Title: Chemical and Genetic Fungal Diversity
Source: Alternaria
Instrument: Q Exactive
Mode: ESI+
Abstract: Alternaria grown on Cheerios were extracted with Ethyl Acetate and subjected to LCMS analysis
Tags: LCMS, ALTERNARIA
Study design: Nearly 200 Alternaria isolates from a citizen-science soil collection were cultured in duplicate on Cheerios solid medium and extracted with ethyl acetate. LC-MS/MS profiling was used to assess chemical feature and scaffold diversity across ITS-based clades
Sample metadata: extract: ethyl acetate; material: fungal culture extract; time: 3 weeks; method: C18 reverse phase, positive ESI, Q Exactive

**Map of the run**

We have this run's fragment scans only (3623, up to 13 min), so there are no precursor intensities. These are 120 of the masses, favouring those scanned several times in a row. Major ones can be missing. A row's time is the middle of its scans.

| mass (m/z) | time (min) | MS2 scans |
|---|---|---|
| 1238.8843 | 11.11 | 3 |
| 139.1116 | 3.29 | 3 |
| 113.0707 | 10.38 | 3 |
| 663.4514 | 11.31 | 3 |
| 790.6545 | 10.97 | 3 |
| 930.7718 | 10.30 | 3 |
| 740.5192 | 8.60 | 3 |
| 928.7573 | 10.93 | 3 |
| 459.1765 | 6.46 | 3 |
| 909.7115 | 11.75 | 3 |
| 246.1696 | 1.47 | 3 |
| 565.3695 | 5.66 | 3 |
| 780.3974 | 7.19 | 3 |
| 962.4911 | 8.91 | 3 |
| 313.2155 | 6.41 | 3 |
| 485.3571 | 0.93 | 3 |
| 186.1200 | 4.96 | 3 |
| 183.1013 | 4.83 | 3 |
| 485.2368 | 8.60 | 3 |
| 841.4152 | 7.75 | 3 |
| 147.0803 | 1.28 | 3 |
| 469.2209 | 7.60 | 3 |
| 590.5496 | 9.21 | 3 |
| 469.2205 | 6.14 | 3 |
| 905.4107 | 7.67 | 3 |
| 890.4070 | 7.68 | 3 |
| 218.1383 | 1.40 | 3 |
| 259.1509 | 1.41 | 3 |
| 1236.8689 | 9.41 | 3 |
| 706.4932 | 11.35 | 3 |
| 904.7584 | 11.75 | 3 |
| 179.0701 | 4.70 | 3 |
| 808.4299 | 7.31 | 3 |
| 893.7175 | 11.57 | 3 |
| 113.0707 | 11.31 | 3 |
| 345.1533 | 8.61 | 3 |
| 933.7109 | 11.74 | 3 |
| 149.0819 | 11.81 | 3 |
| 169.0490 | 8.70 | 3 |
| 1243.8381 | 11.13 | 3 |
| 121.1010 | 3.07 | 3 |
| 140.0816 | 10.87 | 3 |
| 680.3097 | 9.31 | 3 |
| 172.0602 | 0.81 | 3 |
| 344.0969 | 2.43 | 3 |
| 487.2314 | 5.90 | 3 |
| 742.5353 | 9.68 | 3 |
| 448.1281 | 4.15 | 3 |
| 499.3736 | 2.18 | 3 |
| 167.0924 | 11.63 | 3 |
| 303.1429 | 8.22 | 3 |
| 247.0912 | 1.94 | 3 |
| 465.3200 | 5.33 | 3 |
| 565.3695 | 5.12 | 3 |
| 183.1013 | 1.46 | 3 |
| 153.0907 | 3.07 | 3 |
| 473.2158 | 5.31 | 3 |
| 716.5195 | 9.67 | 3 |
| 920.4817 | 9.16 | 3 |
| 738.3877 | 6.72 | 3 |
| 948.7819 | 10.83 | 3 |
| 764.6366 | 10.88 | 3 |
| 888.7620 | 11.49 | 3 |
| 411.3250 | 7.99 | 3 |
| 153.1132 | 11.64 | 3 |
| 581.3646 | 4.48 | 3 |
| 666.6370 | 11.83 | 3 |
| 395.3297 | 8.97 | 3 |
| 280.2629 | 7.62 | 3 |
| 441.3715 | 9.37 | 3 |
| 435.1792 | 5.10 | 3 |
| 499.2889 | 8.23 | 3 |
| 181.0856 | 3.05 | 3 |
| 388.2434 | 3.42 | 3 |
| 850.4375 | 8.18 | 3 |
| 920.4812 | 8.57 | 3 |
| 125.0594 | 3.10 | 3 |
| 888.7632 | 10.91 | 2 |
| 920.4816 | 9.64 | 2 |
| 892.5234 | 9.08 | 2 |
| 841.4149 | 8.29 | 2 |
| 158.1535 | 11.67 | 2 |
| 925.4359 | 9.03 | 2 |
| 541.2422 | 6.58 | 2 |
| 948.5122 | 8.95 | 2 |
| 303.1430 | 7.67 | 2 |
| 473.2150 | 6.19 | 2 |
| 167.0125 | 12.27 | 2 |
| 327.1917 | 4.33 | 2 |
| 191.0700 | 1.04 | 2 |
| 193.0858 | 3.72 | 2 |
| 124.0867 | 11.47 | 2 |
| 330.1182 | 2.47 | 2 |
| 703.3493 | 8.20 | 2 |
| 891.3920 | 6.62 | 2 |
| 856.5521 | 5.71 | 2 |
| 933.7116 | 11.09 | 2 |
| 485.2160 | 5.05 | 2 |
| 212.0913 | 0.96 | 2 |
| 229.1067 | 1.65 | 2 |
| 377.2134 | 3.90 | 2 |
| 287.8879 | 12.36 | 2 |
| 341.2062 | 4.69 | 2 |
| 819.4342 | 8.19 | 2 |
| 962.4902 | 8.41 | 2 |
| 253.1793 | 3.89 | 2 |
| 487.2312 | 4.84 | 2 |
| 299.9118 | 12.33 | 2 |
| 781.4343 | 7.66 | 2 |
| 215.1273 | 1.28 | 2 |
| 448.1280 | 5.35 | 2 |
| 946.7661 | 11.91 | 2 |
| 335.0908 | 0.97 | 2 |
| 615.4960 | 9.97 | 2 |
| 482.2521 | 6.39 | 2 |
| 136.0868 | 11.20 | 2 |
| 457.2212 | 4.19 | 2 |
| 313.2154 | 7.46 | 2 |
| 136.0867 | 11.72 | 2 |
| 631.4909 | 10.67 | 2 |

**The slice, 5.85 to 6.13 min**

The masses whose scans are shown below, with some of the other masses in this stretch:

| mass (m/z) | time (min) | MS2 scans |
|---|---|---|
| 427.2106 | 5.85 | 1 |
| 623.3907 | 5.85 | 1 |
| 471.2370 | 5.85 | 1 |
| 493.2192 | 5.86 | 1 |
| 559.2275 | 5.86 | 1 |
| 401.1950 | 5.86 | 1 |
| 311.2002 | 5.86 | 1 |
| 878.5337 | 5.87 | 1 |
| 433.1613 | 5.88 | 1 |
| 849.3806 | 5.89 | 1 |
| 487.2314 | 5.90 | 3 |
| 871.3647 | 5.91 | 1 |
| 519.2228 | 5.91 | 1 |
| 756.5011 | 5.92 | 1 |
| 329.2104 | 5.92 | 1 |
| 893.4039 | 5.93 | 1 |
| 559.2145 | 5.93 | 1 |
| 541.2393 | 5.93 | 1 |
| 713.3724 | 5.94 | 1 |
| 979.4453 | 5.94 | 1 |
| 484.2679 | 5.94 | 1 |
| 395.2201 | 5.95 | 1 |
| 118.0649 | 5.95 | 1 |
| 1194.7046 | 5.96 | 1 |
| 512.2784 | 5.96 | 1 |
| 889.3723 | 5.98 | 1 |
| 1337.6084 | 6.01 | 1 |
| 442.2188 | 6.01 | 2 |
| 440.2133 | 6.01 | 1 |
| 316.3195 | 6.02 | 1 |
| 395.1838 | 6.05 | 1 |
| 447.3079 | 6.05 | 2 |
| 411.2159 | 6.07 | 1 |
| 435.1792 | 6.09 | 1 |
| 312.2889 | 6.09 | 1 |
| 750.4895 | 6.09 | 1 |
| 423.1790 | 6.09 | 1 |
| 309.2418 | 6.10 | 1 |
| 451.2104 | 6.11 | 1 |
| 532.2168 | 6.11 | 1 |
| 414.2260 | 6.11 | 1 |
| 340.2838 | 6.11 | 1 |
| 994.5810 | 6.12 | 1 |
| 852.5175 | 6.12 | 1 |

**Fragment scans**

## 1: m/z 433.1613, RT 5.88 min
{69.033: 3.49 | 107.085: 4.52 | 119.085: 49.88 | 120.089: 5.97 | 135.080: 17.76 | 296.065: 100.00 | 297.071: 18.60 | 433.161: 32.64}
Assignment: Tentative composition C24H26NaO6+. This ion alone may not settle the call. Estimated probability 0.70.
Peak assignments:
  433.161: C24H26NaO6+ (precursor)
  296.065: C15H13NaO5+•
  135.080: C9H11O+
  119.085: C9H11+
  107.085: C8H11+

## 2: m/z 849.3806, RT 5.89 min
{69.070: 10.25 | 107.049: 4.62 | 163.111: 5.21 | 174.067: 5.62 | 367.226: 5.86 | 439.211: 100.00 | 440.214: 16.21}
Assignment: By mass alone: 163.111 C11H15O+, 69.070 C5H9+.

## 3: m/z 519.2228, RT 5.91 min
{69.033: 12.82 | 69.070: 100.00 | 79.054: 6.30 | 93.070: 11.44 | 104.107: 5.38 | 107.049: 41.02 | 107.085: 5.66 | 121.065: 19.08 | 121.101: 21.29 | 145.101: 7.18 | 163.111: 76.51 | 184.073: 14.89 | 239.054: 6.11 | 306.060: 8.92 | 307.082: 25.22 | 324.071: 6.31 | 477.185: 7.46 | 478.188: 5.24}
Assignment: Formula candidates: C28H31N4O6+, score 0.17. By mass alone: 163.111 C11H15O+, 145.101 C11H13+, 121.101 C9H13+, 121.065 C8H9O+, 107.085 C8H11+, 107.049 C7H7O+, 104.107 C5H14NO+, 93.070 C7H9+, 79.054 C6H7+, 69.070 C5H9+, 69.033 C4H5O+.

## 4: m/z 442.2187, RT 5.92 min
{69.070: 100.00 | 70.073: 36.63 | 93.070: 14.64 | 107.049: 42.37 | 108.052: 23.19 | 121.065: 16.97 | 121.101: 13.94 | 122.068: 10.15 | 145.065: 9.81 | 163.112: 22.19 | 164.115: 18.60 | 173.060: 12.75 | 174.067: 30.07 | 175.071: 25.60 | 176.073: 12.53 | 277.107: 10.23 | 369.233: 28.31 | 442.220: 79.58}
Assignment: By mass alone: 163.112 C11H15O+, 121.101 C9H13+, 121.065 C8H9O+, 107.049 C7H7O+, 93.070 C7H9+, 69.070 C5H9+.

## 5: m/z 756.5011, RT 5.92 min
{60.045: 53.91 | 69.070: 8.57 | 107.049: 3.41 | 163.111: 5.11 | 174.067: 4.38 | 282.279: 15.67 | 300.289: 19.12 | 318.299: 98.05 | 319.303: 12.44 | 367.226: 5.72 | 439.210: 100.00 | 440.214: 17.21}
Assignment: By mass alone: 163.111 C11H15O+, 69.070 C5H9+, 60.045 C2H6NO+.

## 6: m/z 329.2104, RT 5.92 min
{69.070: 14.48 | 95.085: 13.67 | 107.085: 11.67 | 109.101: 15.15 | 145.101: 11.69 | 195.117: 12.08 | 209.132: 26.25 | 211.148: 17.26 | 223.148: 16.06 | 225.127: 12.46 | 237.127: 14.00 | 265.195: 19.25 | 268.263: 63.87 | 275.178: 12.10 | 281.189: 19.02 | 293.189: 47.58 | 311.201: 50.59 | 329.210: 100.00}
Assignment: Composition C21H29O3+; not identified further. Estimated probability 0.99.
Peak assignments:
  329.210: C21H29O3+ (precursor)
  311.201: C21H27O2+ (H2O lost)
  293.189: C21H25O+ (2 H2O lost)
  281.189: C20H25O+ (CH4O2 lost)
  275.178: C21H23+ (3 H2O lost)
  265.195: C20H25+ (CH2O2 + H2O lost)
  225.127: C16H17O+
  223.148: C17H19+
  211.148: C16H19+
  209.132: C16H17+
  195.117: C15H15+
  145.101: C11H13+
  109.101: C8H13+
  107.085: C8H11+
  95.085: C7H11+
  69.070: C5H9+

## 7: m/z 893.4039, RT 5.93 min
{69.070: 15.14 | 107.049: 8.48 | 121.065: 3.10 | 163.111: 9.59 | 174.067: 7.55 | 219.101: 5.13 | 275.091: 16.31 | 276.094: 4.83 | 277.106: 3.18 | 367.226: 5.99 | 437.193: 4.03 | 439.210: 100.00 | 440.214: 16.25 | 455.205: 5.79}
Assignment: By mass alone: 163.111 C11H15O+, 107.049 C7H7O+, 69.070 C5H9+.

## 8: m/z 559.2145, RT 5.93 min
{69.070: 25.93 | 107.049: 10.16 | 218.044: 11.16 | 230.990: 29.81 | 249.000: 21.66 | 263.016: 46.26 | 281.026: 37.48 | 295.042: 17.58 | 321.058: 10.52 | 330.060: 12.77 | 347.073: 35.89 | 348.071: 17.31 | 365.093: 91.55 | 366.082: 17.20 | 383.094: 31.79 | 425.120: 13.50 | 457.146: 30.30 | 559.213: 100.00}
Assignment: By mass alone: 107.049 C7H7O+, 69.070 C5H9+.

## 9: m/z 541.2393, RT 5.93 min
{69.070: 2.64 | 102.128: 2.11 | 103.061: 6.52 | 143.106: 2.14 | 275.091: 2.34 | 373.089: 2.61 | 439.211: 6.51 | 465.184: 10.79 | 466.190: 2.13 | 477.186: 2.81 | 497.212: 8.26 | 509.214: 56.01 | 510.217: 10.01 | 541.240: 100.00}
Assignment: Ion C28H38NaO9+, likely [M+Na]+ of C28H38O9; structure open. Estimated probability 0.90.
Structure candidates for C28H38O9 [M+Na]+, most likely first:
  COC(=O)CC1=C(C)C2CC3(C)C(=O)OC4OC(C)C(=O)C(C(=O)OC)(C43)C2(C)CC=C1C(C)(C)OC (0.18)
  something else (0.82)
Peak assignments:
  541.240: C28H38NaO9+ (precursor)
  509.214: C27H34NaO8+ (CH4O lost)
  439.211: C26H31O6+
  373.089: C17H18NaO8+
  275.091: C15H15O5+
  69.070: C5H9+

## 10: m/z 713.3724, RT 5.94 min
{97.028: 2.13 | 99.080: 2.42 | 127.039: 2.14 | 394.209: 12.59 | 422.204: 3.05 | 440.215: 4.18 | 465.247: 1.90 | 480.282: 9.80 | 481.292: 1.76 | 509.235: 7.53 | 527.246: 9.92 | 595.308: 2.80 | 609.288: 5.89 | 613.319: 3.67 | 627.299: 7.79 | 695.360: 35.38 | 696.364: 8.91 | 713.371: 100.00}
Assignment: Ion C35H54N4NaO10+, likely [M+Na]+ of C35H54N4O10; structure open. This ion alone may not settle the call. Estimated probability 0.77.
Peak assignments:
  713.371: C35H54N4NaO10+ (precursor)
  695.360: C35H52N4NaO9+ (H2O lost)
  627.299: C30H44N4NaO9+ (C5H10O lost)
  613.319: C30H46N4NaO8+
  609.288: C30H42N4NaO8+
  595.308: C30H44N4NaO7+
  527.246: C25H36N4NaO7+
  481.292: C28H42NaO5+
  480.282: C26H39N3NaO4+
  440.215: C22H31N3NaO5+
  422.204: C22H29N3NaO4+
  394.209: C21H29N3NaO3+
  127.039: C6H7O3+
  99.080: C6H11O+
  97.028: C5H5O2+

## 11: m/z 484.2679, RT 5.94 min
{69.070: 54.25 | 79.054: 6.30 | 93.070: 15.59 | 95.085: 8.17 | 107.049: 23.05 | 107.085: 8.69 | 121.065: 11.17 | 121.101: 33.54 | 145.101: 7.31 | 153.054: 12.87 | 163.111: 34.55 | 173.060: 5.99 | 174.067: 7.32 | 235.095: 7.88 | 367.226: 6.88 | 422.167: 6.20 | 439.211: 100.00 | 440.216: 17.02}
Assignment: Formula candidates: C28H38NO6+, score 0.55. If C28H38NO6+: assigned ions: 439.211 C26H31O6+, 367.226 C24H31O3+, 173.060 C11H9O2+, 163.111 C11H15O+, 153.054 C8H9O3+, 145.101 C11H13+, 121.101 C9H13+, 121.065 C8H9O+, 107.085 C8H11+, 107.049 C7H7O+, 95.085 C7H11+, 93.070 C7H9+, 79.054 C6H7+, 69.070 C5H9+. Mass differences fit C2H7N to 439.211.

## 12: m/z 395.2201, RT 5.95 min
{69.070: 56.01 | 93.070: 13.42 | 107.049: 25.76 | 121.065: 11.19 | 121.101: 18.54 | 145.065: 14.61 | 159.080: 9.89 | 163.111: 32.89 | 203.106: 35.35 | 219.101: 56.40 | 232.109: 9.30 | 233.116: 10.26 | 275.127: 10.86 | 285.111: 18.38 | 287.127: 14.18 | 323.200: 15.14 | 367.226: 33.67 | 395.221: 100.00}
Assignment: Tentative composition C25H31O4+. A better scan would help confirm this. Estimated probability 0.79.
Peak assignments:
  395.221: C25H31O4+ (precursor)
  367.226: C24H31O3+ (CO lost)
  323.200: C22H27O2+ (C3H4O2 lost)
  287.127: C17H19O4+
  285.111: C17H17O4+
  275.127: C16H19O4+
  233.116: C14H17O3+
  232.109: C14H16O3+•
  219.101: C13H15O3+
  203.106: C13H15O2+
  163.111: C11H15O+
  159.080: C11H11O+
  145.065: C10H9O+
  121.101: C9H13+
  121.065: C8H9O+
  107.049: C7H7O+
  93.070: C7H9+
  69.070: C5H9+

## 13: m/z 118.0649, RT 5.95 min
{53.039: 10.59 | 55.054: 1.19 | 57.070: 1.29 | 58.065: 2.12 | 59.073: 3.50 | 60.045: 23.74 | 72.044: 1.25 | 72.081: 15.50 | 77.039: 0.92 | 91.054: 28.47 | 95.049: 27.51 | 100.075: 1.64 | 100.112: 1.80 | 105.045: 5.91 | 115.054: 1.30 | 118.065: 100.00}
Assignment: Tentative composition C8H8N+.

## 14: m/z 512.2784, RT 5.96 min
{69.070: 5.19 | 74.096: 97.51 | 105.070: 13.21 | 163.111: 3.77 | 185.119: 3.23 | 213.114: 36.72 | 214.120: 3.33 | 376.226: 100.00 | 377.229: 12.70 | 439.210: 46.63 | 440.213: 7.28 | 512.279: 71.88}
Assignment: Tentative composition C33H38NO4+. This ion alone may not settle the call. Estimated probability 0.77.
Peak assignments:
  512.279: C33H38NO4+ (precursor)
  376.226: C25H30NO2+
  213.114: C14H15NO+•
  105.070: C8H9+
  74.096: C4H12N+
  69.070: C5H9+

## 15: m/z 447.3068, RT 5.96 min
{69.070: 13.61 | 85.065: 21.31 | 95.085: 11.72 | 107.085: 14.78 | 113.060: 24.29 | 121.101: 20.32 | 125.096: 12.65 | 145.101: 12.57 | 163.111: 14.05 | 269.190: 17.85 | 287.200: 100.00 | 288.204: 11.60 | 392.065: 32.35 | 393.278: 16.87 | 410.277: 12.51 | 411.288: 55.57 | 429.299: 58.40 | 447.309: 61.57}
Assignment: By mass alone: 163.111 C11H15O+, 145.101 C11H13+, 125.096 C8H13O+, 121.101 C9H13+, 113.060 C6H9O2+, 107.085 C8H11+, 95.085 C7H11+, 85.065 C5H9O+, 69.070 C5H9+.

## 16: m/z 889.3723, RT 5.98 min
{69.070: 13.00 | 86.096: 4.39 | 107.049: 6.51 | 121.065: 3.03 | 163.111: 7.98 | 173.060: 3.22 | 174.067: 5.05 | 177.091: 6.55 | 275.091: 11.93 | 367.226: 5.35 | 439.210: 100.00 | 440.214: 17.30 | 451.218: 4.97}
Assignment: By mass alone: 163.111 C11H15O+, 107.049 C7H7O+, 69.070 C5H9+.

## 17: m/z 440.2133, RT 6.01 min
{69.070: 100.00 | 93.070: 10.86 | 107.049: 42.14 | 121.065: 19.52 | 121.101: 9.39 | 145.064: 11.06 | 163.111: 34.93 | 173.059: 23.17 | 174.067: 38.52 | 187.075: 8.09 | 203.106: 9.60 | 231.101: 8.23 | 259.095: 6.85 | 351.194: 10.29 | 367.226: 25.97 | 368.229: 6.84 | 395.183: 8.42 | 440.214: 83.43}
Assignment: By mass alone: 163.111 C11H15O+, 121.101 C9H13+, 121.065 C8H9O+, 107.049 C7H7O+, 93.070 C7H9+, 69.070 C5H9+.

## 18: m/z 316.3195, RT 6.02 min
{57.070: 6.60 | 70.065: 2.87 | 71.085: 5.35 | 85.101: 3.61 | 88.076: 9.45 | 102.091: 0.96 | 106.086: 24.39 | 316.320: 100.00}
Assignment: Composition C19H42NO2+; not identified further. Estimated probability 1.00.
Peak assignments:
  316.320: C19H42NO2+ (precursor)
  85.101: C6H13+
  71.085: C5H11+
  57.070: C4H9+

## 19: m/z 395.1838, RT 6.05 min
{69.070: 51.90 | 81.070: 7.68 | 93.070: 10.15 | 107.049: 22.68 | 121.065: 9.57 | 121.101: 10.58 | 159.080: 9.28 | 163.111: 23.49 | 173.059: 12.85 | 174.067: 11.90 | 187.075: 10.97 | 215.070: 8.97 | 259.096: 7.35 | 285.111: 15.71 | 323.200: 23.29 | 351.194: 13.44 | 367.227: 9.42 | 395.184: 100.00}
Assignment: Tentative composition C24H27O5+. Estimated probability 0.60.
Peak assignments:
  395.184: C24H27O5+ (precursor)
  351.194: C23H27O3+ (CO2 lost)
  323.200: C22H27O2+ (C2O3 lost)
  285.111: C17H17O4+
  259.096: C15H15O4+
  215.070: C13H11O3+
  187.075: C12H11O2+
  174.067: C11H10O2+•
  173.059: C11H9O2+
  163.111: C11H15O+
  159.080: C11H11O+
  121.101: C9H13+
  121.065: C8H9O+
  107.049: C7H7O+
  93.070: C7H9+
  81.070: C6H9+
  69.070: C5H9+

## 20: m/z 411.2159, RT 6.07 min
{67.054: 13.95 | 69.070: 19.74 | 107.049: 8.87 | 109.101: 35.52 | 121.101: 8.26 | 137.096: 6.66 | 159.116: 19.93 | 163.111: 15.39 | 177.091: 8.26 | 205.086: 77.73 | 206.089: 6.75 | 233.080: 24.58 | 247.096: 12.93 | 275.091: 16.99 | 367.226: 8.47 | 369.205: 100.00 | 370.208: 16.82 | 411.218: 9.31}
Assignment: Composition C25H31O5+; not identified further. Estimated probability 0.97.
Peak assignments:
  411.218: C25H31O5+ (precursor)
  369.205: C23H29O4+ (C2H2O lost)
  367.226: C24H31O3+ (CO2 lost)
  275.091: C15H15O5+
  247.096: C14H15O4+
  233.080: C13H13O4+
  205.086: C12H13O3+
  177.091: C11H13O2+
  163.111: C11H15O+
  159.116: C12H15+
  137.096: C9H13O+
  121.101: C9H13+
  109.101: C8H13+
  107.049: C7H7O+
  69.070: C5H9+
  67.054: C5H7+

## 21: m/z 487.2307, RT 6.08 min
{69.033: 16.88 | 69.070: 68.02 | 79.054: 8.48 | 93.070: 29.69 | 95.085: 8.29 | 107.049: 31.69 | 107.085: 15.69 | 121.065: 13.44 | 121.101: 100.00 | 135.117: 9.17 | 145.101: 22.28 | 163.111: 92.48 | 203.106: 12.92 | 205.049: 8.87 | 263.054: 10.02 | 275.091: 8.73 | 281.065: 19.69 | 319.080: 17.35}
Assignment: Ion C27H35O8+, likely [M+H]+ of C27H34O8; structure open. Estimated probability 0.75.
Peak assignments:
  319.080: C16H15O7+
  281.065: C13H13O7+
  275.091: C15H15O5+
  263.054: C13H11O6+
  205.049: C11H9O4+
  203.106: C13H15O2+
  163.111: C11H15O+
  145.101: C11H13+
  135.117: C10H15+
  121.101: C9H13+
  121.065: C8H9O+
  107.085: C8H11+
  107.049: C7H7O+
  95.085: C7H11+
  93.070: C7H9+
  79.054: C6H7+
  69.070: C5H9+
  69.033: C4H5O+

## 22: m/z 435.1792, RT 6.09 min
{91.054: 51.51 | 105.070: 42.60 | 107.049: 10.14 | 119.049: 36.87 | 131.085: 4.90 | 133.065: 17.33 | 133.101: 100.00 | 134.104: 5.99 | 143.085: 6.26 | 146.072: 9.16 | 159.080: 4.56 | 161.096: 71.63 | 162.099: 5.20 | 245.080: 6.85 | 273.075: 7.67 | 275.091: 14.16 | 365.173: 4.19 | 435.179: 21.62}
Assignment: Tentative composition C26H27O6+. Estimated probability 0.61.
Peak assignments:
  435.179: C26H27O6+ (precursor)
  365.173: C23H25O4+ (C3H2O2 lost)
  275.091: C15H15O5+
  273.075: C15H13O5+
  245.080: C14H13O4+
  161.096: C11H13O+
  159.080: C11H11O+
  143.085: C11H11+
  133.101: C10H13+
  133.065: C9H9O+
  131.085: C10H11+
  119.049: C8H7O+
  107.049: C7H7O+
  105.070: C8H9+
  91.054: C7H7+

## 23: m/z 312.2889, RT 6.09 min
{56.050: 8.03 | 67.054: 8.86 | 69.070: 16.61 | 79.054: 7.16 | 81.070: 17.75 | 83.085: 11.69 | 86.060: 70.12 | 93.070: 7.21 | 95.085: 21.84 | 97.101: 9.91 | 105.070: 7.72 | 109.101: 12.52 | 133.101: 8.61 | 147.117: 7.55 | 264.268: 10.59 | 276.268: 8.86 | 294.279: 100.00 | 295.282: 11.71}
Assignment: A weak lead: SPB 19:2;O2, C19H37NO2, [M+H]+. Estimated probability 0.88.
Peak assignments:
  294.279: C19H36NO+ (H2O lost)
  276.268: C19H34N+ (2 H2O lost)
  264.268: C18H34N+ (CH4O2 lost)
  147.117: C11H15+
  133.101: C10H13+
  109.101: C8H13+
  105.070: C8H9+
  97.101: C7H13+
  95.085: C7H11+
  93.070: C7H9+
  86.060: C4H8NO+
  83.085: C6H11+
  81.070: C6H9+
  79.054: C6H7+
  69.070: C5H9+
  67.054: C5H7+
  56.050: C3H6N+

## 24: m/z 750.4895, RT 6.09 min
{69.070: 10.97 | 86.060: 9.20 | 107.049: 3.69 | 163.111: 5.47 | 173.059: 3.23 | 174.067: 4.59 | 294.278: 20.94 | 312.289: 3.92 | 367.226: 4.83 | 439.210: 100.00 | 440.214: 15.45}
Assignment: Formula candidates: C43H69NNaO8+, score 0.10. By mass alone: 163.111 C11H15O+, 86.060 C4H8NO+, 69.070 C5H9+.

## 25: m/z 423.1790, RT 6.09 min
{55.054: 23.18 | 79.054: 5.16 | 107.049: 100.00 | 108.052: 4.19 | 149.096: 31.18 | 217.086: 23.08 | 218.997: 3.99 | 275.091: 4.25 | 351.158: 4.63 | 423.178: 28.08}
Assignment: Composition C25H27O6+; not identified further. Estimated probability 0.99.
Peak assignments:
  423.178: C25H27O6+ (precursor)
  351.158: C22H23O4+ (C3H4O2 lost)
  275.091: C15H15O5+
  217.086: C13H13O3+
  149.096: C10H13O+
  107.049: C7H7O+
  79.054: C6H7+
  55.054: C4H7+

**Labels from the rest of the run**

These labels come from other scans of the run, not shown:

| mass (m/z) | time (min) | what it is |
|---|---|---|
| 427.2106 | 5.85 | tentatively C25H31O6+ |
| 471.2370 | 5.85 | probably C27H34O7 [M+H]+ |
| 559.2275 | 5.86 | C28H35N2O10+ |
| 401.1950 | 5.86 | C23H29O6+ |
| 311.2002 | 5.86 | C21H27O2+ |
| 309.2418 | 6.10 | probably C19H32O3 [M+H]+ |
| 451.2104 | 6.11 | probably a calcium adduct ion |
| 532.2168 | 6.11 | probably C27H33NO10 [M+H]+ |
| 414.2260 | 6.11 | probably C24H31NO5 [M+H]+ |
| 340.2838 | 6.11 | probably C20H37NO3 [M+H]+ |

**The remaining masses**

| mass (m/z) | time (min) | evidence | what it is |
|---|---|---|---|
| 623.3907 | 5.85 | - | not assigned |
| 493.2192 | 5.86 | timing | probably [M+Na]+ of the molecule that gives 471.2370 (C27H34O7) |
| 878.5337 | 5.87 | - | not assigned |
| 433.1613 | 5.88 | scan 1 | tentatively C24H26NaO6+ |
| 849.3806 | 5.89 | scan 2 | not assigned |
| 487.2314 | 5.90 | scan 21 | probably C27H34O8 [M+H]+ |
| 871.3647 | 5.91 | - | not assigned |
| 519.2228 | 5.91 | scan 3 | not assigned |
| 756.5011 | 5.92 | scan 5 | not assigned |
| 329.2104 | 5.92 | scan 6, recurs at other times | C21H29O3+ (perhaps background, or a peak's tail) |
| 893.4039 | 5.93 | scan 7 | not assigned |
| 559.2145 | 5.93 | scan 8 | not assigned |
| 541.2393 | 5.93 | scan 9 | probably C28H38O9 [M+Na]+ |
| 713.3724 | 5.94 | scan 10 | probably C35H54N4O10 [M+Na]+ |
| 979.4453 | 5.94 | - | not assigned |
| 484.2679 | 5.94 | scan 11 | not assigned |
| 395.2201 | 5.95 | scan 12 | tentatively C25H31O4+ |
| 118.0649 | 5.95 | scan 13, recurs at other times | tentatively C8H8N+ (perhaps background, or a peak's tail) |
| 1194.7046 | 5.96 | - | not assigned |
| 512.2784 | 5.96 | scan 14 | tentatively C33H38NO4+ |
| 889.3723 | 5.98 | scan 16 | not assigned |
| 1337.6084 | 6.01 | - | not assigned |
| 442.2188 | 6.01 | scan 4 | not assigned |
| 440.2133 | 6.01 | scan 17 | not assigned |
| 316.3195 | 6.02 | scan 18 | C19H42NO2+ |
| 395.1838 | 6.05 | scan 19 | tentatively C24H27O5+ |
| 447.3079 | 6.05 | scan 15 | not assigned |
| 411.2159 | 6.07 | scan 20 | C25H31O5+ |
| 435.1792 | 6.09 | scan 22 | tentatively C26H27O6+ |
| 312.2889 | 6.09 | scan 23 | tentatively SPB 19:2;O2, C19H37NO2 [M+H]+ |
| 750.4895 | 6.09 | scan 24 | not assigned |
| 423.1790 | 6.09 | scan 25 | C25H27O6+ |
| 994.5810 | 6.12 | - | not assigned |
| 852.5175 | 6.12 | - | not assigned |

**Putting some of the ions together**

- At 5.85 min, 2 masses probably come from one molecule, C27H34O7: 471.2370 [M+H]+ and 493.2192 [M+Na]+.